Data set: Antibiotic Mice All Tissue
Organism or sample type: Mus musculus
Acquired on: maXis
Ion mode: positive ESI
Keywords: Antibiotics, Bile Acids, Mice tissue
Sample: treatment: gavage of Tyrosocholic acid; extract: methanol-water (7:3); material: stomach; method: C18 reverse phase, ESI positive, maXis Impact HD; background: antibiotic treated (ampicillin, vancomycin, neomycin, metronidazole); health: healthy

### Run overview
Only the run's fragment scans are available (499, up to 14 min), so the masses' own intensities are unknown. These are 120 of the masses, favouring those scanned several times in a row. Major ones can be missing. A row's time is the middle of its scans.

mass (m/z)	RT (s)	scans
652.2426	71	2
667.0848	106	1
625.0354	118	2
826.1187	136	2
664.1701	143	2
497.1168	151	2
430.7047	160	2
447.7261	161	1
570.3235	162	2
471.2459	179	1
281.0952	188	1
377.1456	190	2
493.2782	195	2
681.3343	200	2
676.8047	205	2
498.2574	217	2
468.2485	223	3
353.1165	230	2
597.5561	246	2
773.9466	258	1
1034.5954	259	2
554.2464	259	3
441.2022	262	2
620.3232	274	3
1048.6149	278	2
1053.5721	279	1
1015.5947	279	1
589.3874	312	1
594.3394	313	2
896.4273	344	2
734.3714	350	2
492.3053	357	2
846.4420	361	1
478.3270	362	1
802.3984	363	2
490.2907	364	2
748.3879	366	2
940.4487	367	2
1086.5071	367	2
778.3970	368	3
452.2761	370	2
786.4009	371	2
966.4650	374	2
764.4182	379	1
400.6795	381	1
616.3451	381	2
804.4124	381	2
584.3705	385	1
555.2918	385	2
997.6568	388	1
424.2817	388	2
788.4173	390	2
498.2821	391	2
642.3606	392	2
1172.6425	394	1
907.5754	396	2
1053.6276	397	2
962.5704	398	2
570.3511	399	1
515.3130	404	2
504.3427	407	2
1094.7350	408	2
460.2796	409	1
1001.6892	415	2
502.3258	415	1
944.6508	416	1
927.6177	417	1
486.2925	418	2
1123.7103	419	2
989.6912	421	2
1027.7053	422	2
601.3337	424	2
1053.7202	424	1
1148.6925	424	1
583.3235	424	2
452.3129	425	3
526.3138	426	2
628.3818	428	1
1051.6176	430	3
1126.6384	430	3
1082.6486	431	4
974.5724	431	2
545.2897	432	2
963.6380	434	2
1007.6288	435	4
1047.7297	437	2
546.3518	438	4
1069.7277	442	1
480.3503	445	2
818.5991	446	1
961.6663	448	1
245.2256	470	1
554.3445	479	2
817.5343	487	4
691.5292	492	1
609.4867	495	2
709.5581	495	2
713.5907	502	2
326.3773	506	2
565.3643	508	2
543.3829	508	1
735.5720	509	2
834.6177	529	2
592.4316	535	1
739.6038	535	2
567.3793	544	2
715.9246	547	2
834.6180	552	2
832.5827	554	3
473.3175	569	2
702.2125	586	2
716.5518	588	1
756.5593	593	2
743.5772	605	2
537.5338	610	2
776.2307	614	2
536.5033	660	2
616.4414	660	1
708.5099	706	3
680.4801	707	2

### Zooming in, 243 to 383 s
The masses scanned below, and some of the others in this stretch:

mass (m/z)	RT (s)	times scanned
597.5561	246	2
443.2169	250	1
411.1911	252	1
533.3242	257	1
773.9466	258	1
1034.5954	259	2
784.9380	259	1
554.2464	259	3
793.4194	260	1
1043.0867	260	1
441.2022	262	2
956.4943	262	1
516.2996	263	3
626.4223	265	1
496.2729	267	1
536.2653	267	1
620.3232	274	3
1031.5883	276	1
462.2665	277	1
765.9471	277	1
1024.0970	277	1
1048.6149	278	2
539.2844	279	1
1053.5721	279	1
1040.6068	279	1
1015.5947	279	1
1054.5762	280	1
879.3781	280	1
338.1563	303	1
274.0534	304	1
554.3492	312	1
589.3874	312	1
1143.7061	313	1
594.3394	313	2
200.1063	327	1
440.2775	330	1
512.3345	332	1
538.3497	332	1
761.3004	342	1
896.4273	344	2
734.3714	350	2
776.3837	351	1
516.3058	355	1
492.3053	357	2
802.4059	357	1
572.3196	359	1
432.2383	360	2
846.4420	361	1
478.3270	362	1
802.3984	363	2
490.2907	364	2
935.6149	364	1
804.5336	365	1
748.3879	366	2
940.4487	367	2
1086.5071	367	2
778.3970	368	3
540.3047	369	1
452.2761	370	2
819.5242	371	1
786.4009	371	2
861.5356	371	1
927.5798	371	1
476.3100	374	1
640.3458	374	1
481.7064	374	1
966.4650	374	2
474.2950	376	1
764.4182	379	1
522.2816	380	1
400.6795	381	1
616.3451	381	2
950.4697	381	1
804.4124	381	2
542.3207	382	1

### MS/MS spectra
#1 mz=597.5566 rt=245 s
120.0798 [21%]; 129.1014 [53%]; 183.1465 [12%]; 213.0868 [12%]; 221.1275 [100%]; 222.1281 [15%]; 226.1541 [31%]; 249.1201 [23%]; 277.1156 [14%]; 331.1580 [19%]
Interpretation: By mass alone: 120.0798 C8H10N+. No formula scored well. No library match.

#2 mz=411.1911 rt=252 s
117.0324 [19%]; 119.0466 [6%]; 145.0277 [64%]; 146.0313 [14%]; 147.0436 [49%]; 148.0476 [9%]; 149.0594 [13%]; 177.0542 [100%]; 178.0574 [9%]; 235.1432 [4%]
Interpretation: [M+H]+ of C23H26N2O5, probably COc1cc(C=CC(=O)NCCCCNC(=O)C=Cc2ccc(O)cc2)ccc1O.
Chance of each structure for C23H26N2O5 [M+H]+: COc1cc(C=CC(=O)NCCCCNC(=O)C=Cc2ccc(O)cc2)ccc1O, p=0.79 | not listed, p=0.21
Peak assignments: m/z 177.0542 C10H9O3+ feruloyl acylium | m/z 149.0594 C9H9O2+ | m/z 147.0436 C9H7O2+ coumaroyl acylium | m/z 145.0277 C9H5O2+ | m/z 117.0324 C8H5O+

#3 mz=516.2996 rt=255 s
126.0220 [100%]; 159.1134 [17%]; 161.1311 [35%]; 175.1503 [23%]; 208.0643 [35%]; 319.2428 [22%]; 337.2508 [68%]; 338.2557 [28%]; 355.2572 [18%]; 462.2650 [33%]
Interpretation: The ion is C26H46NO7S+. Likely class: Steroids and steroid derivatives.
Chance of each structure for C26H45NO7S [M+H]+: taurohyocholic acid, CC(CCC(=O)NCCS(=O)(=O)O)C1CCC2C3C(O)C(O)C4CC(O)CCC4(C)C3CCC12C, p=0.15 | CC(CCC(=O)NCCS(=O)(=O)O)C1CCC2C3(O)CCC4CC(O)CCC4(C)C3CC(O)C12C, p=0.04 | not listed, p=0.81
Peak assignments: m/z 462.2650 C26H40NO4S+ (3 H2O lost) | m/z 337.2508 C24H33O+ | m/z 319.2428 C21H35S+ | m/z 175.1503 C10H23S+ | m/z 161.1311 C12H17+ | m/z 126.0220 C2H8NO3S+

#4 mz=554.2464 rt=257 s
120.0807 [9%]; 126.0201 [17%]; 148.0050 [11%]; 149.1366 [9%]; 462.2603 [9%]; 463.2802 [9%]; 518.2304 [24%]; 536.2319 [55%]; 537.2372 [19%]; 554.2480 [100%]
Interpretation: By mass alone: 120.0807 C8H10N+. No formula scored well. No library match.

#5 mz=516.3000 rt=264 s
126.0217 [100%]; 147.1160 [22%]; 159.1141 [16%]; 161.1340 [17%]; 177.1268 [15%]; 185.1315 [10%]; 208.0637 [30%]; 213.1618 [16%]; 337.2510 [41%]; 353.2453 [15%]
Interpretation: [M+H]+ of C26H45NO7S. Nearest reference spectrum taurohyocholic acid, CC(CCC(=O)NCCS(=O)(=O)O)C1CCC2C3C(O)C(O)C4CC(O)CCC4(C)C3CCC12C; the fit is partial, so an isomer is as likely.
Peak assignments: m/z 337.2510 C24H33O+ | m/z 208.0637 C7H14NO4S+ | m/z 185.1315 C14H17+ | m/z 177.1268 C12H17O+ | m/z 147.1160 C11H15+ | m/z 126.0217 C2H8NO3S+

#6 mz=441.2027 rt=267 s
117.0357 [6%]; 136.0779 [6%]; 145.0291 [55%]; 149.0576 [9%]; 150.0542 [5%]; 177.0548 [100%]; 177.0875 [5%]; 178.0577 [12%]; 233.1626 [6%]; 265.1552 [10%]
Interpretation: [M+H]+ of C24H28N2O6, probably Diferuloyl putrescine, COc1cc(C=CC(=O)NCCCCNC(=O)C=Cc2ccc(O)c(OC)c2)ccc1O. Likely class: Cinnamic acids and derivatives.
Chance of each structure for C24H28N2O6 [M+H]+: Diferuloyl putrescine, COc1cc(C=CC(=O)NCCCCNC(=O)C=Cc2ccc(O)c(OC)c2)ccc1O, p=0.83 | not listed, p=0.17
Peak assignments: m/z 265.1552 C14H21N2O3+ | m/z 177.0548 C10H9O3+ feruloyl acylium | m/z 150.0542 C8H8NO2+

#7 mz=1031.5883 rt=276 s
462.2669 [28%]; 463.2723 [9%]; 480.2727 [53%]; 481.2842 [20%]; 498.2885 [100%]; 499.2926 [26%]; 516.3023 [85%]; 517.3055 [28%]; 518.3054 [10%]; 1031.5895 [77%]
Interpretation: The ion is C52H91N2O14S2+. Likely class: Steroids and steroid derivatives.

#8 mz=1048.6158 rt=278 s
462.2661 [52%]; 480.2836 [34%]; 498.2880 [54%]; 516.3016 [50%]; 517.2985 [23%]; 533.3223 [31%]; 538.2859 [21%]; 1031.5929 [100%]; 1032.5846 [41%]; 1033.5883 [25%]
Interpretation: The ion is C52H94N3O14S2+. Another ion of the same compound would help confirm this.
Peak assignments: m/z 1033.5883 C51H91N3O14S2+• | m/z 1032.5846 C51H90N3O14S2+ (CH4 lost) | m/z 480.2836 C28H38N3O4+

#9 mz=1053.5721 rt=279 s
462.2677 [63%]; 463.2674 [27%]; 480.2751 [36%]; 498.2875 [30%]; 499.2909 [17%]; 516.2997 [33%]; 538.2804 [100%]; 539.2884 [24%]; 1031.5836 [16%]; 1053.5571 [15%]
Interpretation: The ion is C52H90N2NaO14S2+. Likely class: Steroids and steroid derivatives.

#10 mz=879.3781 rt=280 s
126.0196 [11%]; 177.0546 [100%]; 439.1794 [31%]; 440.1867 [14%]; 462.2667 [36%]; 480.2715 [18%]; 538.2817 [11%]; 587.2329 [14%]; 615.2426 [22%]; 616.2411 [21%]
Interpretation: Best ion formula, uncertain: C48H55N4O12+. A better scan would help confirm this.
Peak assignments: m/z 616.2411 C37H34N3O6+ | m/z 587.2329 C28H35N4O10+ | m/z 480.2715 C29H38NO5+ | m/z 440.1867 C16H30N3O11+ | m/z 177.0546 C10H9O3+

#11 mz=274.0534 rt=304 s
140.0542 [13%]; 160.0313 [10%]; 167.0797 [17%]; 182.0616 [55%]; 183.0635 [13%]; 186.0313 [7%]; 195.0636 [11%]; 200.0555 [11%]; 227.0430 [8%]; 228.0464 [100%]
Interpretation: Mass differences fit CH2O2 to 228.0464. No formula scored well. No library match.

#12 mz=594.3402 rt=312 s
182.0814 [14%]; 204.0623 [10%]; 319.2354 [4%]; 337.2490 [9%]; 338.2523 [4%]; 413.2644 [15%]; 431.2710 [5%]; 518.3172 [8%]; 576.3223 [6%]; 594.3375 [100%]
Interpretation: Likely Tyr-CA, CC(CCC(=O)NC(Cc1ccc(O)cc1)C(=O)O)C1CCC2C3C(O)CC4CC(O)CCC4(C)C3CC(O)C12C or a close isomer (C33H49NO7, [M+Na]+). Likely class: Steroids and steroid derivatives.
Chance of each structure for C33H49NO7 [M+Na]+: Tyr-CA, CC(CCC(=O)NC(Cc1ccc(O)cc1)C(=O)O)C1CCC2C3C(O)CC4CC(O)CCC4(C)C3CC(O)C12C, p=0.26 | CC(CCC(=O)NC(Cc1ccc(O)cc1)C(=O)O)C1C(O)CC2C3C(O)CC4CC(O)CCC4(C)C3CCC21C (in silico), p=0.03 | not listed, p=0.71
Peak assignments: m/z 594.3375 C33H49NNaO7+ (precursor) | m/z 413.2644 C24H38NaO4+ | m/z 337.2490 C22H34NaO+ | m/z 204.0623 C9H11NNaO3+ | m/z 182.0814 C9H12NO3+

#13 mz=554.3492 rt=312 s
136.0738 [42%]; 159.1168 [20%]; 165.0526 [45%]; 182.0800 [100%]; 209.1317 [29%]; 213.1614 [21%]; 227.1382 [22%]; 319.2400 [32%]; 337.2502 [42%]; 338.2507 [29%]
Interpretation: By mass alone: 159.1168 C12H15+. No formula scored well. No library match.

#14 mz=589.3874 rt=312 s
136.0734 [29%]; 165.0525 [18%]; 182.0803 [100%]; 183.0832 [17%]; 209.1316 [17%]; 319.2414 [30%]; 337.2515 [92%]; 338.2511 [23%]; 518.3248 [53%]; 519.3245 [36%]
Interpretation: [M+NH4]+ of C33H49NO7: Tyr-CA, CC(CCC(=O)NC(Cc1ccc(O)cc1)C(=O)O)C1CCC2C3C(O)CC4CC(O)CCC4(C)C3CC(O)C12C, or an isomer much like it. Likely class: Steroids and steroid derivatives.
Chance of each structure for C33H49NO7 [M+NH4]+: Tyr-CA, CC(CCC(=O)NC(Cc1ccc(O)cc1)C(=O)O)C1CCC2C3C(O)CC4CC(O)CCC4(C)C3CC(O)C12C, p=0.24 | not listed, p=0.76
Peak assignments: m/z 518.3248 C33H44NO4+ | m/z 338.2511 C16H36NO6+ | m/z 337.2515 C24H33O+ | m/z 319.2414 C24H31+ | m/z 209.1316 C16H17+ | m/z 182.0803 C9H12NO3+

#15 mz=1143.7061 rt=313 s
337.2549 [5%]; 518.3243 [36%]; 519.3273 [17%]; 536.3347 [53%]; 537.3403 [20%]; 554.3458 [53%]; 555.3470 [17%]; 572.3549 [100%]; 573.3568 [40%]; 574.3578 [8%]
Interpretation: Elutes with scan 12, and the two masses fit one molecule, C33H49NO7, as [M+Na]+ there and [2M+H]+ here. The ion is then C66H99N2O14+.

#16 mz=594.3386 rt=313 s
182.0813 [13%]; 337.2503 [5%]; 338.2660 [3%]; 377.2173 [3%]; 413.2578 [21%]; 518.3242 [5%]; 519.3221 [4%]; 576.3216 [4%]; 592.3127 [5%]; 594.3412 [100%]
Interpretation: Best ion formula, uncertain: C33H49NNaO7+.
Peak assignments: m/z 594.3412 C33H49NNaO7+ (precursor) | m/z 182.0813 C9H12NO3+

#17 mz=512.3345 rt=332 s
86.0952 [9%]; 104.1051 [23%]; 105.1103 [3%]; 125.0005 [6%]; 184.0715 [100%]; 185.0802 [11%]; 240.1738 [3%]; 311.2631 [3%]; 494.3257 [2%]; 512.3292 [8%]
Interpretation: The ion is C24H51NO8P+. A better scan would help confirm this.
Peak assignments: m/z 512.3292 C24H51NO8P+ (precursor) | m/z 185.0802 C9H13O4+ | m/z 86.0952 C5H12N+

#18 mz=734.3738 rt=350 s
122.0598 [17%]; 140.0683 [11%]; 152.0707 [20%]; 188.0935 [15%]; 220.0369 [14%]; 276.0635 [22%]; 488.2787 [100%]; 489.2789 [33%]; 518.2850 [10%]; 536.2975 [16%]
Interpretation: By mass alone: 152.0707 C8H10NO2+, 122.0598 C7H8NO+. No formula scored well. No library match.

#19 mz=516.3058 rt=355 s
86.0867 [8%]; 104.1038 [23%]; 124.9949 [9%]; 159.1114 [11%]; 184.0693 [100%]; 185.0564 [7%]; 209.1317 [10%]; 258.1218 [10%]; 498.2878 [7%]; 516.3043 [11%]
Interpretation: Best ion formula, uncertain: C24H48NNaO7P+.
Peak assignments: m/z 516.3043 C24H48NNaO7P+ (precursor) | m/z 258.1218 C10H22NNaO3P+ | m/z 209.1317 C16H17+

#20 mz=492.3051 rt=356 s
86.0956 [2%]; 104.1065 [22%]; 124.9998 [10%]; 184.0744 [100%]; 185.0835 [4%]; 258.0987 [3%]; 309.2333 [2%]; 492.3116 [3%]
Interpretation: A weak lead: LPC 16:2, C24H46NO7P, [M+H]+.
Peak assignments: m/z 492.3116 C24H47NO7P+ (precursor) | m/z 124.9998 C2H6O4P+ | m/z 104.1065 C5H14NO+

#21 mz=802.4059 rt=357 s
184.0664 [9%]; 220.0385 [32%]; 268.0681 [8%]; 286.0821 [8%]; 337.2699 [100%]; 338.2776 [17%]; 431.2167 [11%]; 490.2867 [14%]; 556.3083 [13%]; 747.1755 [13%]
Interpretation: No formula scored well. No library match.

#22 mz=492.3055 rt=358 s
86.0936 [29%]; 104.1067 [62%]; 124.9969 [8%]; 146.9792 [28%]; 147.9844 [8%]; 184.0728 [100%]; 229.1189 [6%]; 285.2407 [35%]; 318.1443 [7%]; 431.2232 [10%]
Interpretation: Probably LPC 16:2, C24H46NO7P, as [M+H]+.
Peak assignments: m/z 318.1443 C14H25NO5P+ | m/z 285.2407 C17H33O3+ | m/z 229.1189 C8H22O5P+ | m/z 184.0728 C5H15NO4P+ | m/z 104.1067 C5H14NO+

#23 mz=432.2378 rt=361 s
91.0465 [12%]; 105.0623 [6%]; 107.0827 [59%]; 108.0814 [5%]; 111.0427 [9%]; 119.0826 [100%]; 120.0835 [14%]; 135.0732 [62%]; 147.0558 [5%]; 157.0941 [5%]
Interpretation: Best ion formula, uncertain: C24H34NO6+. Some main peaks are unassigned, so the spectrum may be mixed.

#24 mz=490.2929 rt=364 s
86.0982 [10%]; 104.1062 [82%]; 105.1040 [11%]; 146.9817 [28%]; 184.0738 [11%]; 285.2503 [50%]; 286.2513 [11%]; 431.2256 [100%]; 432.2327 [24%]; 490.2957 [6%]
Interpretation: Best ion formula, uncertain: C24H45NO7P+. Some main peaks are unassigned, so the spectrum may be mixed.

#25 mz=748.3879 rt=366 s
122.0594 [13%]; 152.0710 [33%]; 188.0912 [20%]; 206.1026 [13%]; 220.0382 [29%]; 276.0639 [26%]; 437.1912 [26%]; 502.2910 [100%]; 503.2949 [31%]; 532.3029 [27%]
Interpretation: No formula scored well. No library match.

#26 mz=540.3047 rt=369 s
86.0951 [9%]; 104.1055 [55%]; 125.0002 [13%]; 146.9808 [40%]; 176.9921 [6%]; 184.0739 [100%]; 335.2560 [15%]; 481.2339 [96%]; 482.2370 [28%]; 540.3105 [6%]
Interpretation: The ion is C26H48NNaO7P+. A better scan would help confirm this.

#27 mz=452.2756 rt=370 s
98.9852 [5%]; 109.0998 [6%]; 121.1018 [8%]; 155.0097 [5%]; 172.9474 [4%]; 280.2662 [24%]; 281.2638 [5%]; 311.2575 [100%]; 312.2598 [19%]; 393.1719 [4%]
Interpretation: Lipid: LPE 16:1 (C21H42NO7P, [M+H]+). The chain is known only by its carbons and double bonds.
Peak assignments: m/z 311.2575 C19H35O3+ | m/z 155.0097 C3H8O5P+ | m/z 109.0998 C8H13+

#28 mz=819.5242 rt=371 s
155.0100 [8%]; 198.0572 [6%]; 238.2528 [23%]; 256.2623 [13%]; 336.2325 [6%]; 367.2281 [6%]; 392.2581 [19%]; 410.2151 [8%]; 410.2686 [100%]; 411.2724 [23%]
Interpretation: A weak lead: LPE O-14:1, C19H40NO6P, [2M+H]+. Another ion of the same compound would help confirm this.
Peak assignments: m/z 410.2686 C26H36NO3+ | m/z 392.2581 C26H34NO2+ | m/z 256.2623 C16H34NO+ | m/z 238.2528 C16H32N+ | m/z 155.0100 C3H8O5P+

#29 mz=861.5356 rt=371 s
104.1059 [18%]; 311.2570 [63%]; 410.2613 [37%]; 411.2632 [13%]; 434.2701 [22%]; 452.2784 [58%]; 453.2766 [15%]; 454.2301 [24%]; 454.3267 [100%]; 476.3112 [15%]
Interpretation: By mass alone: 104.1059 C5H14NO+. No formula scored well. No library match.

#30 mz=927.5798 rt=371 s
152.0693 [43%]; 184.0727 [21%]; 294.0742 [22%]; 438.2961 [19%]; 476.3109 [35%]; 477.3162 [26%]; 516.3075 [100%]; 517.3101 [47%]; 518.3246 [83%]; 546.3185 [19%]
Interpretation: No formula scored well. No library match.

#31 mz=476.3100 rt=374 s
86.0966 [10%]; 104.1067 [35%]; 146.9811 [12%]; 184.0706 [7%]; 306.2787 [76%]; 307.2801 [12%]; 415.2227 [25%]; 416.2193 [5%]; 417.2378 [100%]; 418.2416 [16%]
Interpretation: A weak lead: LPC O-14:0, C22H48NO6P, [M+Na]+.
Peak assignments: m/z 417.2378 C19H39NaO6P+ (C3H9N lost) | m/z 306.2787 C20H36NO+ | m/z 146.9811 C2H5NaO4P+ | m/z 104.1067 C5H14NO+ | m/z 86.0966 C5H12N+

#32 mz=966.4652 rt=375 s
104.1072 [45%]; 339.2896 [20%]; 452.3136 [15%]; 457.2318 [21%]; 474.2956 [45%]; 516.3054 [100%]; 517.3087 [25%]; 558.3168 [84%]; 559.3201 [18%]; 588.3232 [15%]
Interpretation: By mass alone: 104.1072 C5H14NO+. No formula scored well. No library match.

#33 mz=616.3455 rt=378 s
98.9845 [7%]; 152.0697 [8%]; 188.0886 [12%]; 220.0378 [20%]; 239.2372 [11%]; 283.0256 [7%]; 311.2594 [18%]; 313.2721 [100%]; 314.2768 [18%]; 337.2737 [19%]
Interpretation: C27H55NO12P+; most likely C27H54NO12P as [M+H]+. No structure assigned.
Chance of each structure for C27H54NO12P [M+H]+: CCCCCCCCCCCCCCCC(=O)OCC(O)COP(=O)(O)OCCNCC1(O)OCC(O)C(O)C1O, p=0.11 | CCCCCCCCCCCCCCCC(=O)OC(CO)COP(=O)(O)OCCNCC1(O)OCC(O)C(O)C1O, p=0.06 | not listed, p=0.83
Peak assignments: m/z 337.2737 C21H37O3+ | m/z 313.2721 C19H37O3+ | m/z 311.2594 C22H33N+• | m/z 239.2372 C16H31O+ | m/z 152.0697 C8H10NO2+ | m/z 98.9845 H4O4P+

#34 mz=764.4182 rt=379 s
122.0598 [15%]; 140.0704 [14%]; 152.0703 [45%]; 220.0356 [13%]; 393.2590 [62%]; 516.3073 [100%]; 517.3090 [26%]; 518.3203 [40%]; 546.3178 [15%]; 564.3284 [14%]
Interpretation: By mass alone: 152.0703 C8H10NO2+, 140.0704 C7H10NO2+, 122.0598 C7H8NO+. No formula scored well. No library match.

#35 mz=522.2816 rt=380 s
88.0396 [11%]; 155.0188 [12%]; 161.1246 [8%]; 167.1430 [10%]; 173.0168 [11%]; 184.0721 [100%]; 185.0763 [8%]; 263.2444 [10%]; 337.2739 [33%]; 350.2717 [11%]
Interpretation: Best ion formula, uncertain: C24H45NO9P+.
Peak assignments: m/z 337.2739 C21H37O3+ | m/z 184.0721 C5H15NO4P+ | m/z 167.1430 C11H19O+ | m/z 88.0396 C3H6NO2+

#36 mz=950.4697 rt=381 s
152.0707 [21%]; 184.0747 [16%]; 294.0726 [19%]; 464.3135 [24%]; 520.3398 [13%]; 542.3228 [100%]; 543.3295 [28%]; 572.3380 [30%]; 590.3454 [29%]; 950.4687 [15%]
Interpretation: By mass alone: 152.0707 C8H10NO2+. No formula scored well. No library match.

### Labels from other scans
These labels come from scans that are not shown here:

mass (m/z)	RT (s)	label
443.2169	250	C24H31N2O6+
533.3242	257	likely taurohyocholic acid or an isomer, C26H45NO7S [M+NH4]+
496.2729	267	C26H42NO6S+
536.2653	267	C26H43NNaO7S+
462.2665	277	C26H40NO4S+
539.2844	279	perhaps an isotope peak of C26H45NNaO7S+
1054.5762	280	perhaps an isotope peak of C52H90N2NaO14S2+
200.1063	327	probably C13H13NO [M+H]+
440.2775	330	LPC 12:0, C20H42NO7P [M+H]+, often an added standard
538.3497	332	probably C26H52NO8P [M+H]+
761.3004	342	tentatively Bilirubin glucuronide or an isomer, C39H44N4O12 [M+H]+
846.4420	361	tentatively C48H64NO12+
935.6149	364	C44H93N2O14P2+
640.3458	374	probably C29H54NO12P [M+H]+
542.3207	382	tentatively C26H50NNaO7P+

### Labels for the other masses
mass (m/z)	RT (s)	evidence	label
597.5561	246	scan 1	unlabelled
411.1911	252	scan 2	likely COc1cc(C=CC(=O)NCCCCNC(=O)C=Cc2ccc(O)cc2)ccc1O, C23H26N2O5 [M+H]+
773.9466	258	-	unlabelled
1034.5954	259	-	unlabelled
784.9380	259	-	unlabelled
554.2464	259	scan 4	unlabelled
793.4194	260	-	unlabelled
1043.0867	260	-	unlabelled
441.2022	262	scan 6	likely Diferuloyl putrescine, C24H28N2O6 [M+H]+
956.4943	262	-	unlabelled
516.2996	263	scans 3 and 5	tentatively taurohyocholic acid or an isomer, C26H45NO7S [M+H]+
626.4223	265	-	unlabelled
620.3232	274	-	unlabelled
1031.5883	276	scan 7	C52H91N2O14S2+
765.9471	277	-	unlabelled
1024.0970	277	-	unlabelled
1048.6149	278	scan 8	probably C52H94N3O14S2+
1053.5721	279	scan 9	C52H90N2NaO14S2+
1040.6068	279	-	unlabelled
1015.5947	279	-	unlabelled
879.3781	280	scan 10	tentatively C48H55N4O12+
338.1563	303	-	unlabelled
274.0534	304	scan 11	unlabelled
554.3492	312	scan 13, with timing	probably [M+H-H2O]+ of the molecule that gives 589.3874 (Tyr-CA or an isomer)
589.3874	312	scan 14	Tyr-CA or an isomer, C33H49NO7 [M+NH4]+
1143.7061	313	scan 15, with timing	probably [2M+H]+ of the molecule that gives 594.3394 (likely Tyr-CA or an isomer)
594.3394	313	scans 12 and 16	likely Tyr-CA or an isomer, C33H49NO7 [M+Na]+
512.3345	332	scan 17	probably C24H51NO8P+
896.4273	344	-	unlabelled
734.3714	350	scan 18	unlabelled
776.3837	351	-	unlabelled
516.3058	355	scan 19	tentatively C24H48NNaO7P+
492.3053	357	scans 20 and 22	likely LPC 16:2, C24H46NO7P [M+H]+
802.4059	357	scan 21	unlabelled
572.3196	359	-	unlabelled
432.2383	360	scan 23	tentatively C24H34NO6+ (the spectrum may be mixed)
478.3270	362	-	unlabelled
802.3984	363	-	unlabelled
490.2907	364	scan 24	tentatively C24H45NO7P+ (the spectrum may be mixed)
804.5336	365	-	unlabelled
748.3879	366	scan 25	unlabelled
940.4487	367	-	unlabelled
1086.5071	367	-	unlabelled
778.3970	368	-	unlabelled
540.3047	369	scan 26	probably C26H48NNaO7P+
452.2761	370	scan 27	LPE 16:1, C21H42NO7P [M+H]+
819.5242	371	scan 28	tentatively LPE O-14:1, C19H40NO6P [2M+H]+
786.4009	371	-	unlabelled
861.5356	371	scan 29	unlabelled
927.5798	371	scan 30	unlabelled
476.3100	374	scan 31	tentatively LPC O-14:0, C22H48NO6P [M+Na]+
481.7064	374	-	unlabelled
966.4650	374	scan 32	unlabelled
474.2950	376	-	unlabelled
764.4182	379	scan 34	unlabelled
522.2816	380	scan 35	tentatively C24H45NO9P+
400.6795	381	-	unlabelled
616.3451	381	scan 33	probably C27H54NO12P [M+H]+
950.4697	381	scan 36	unlabelled
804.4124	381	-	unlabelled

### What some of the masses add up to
- At 312 s, 2 masses probably come from one molecule, Tyr-CA or an isomer (C33H49NO7): 589.3874 [M+NH4]+ and 554.3492 [M+H-H2O]+.
- At 313 s, 2 masses probably come from one molecule, likely Tyr-CA or an isomer (C33H49NO7): 594.3394 [M+Na]+ and 1143.7061 [2M+H]+.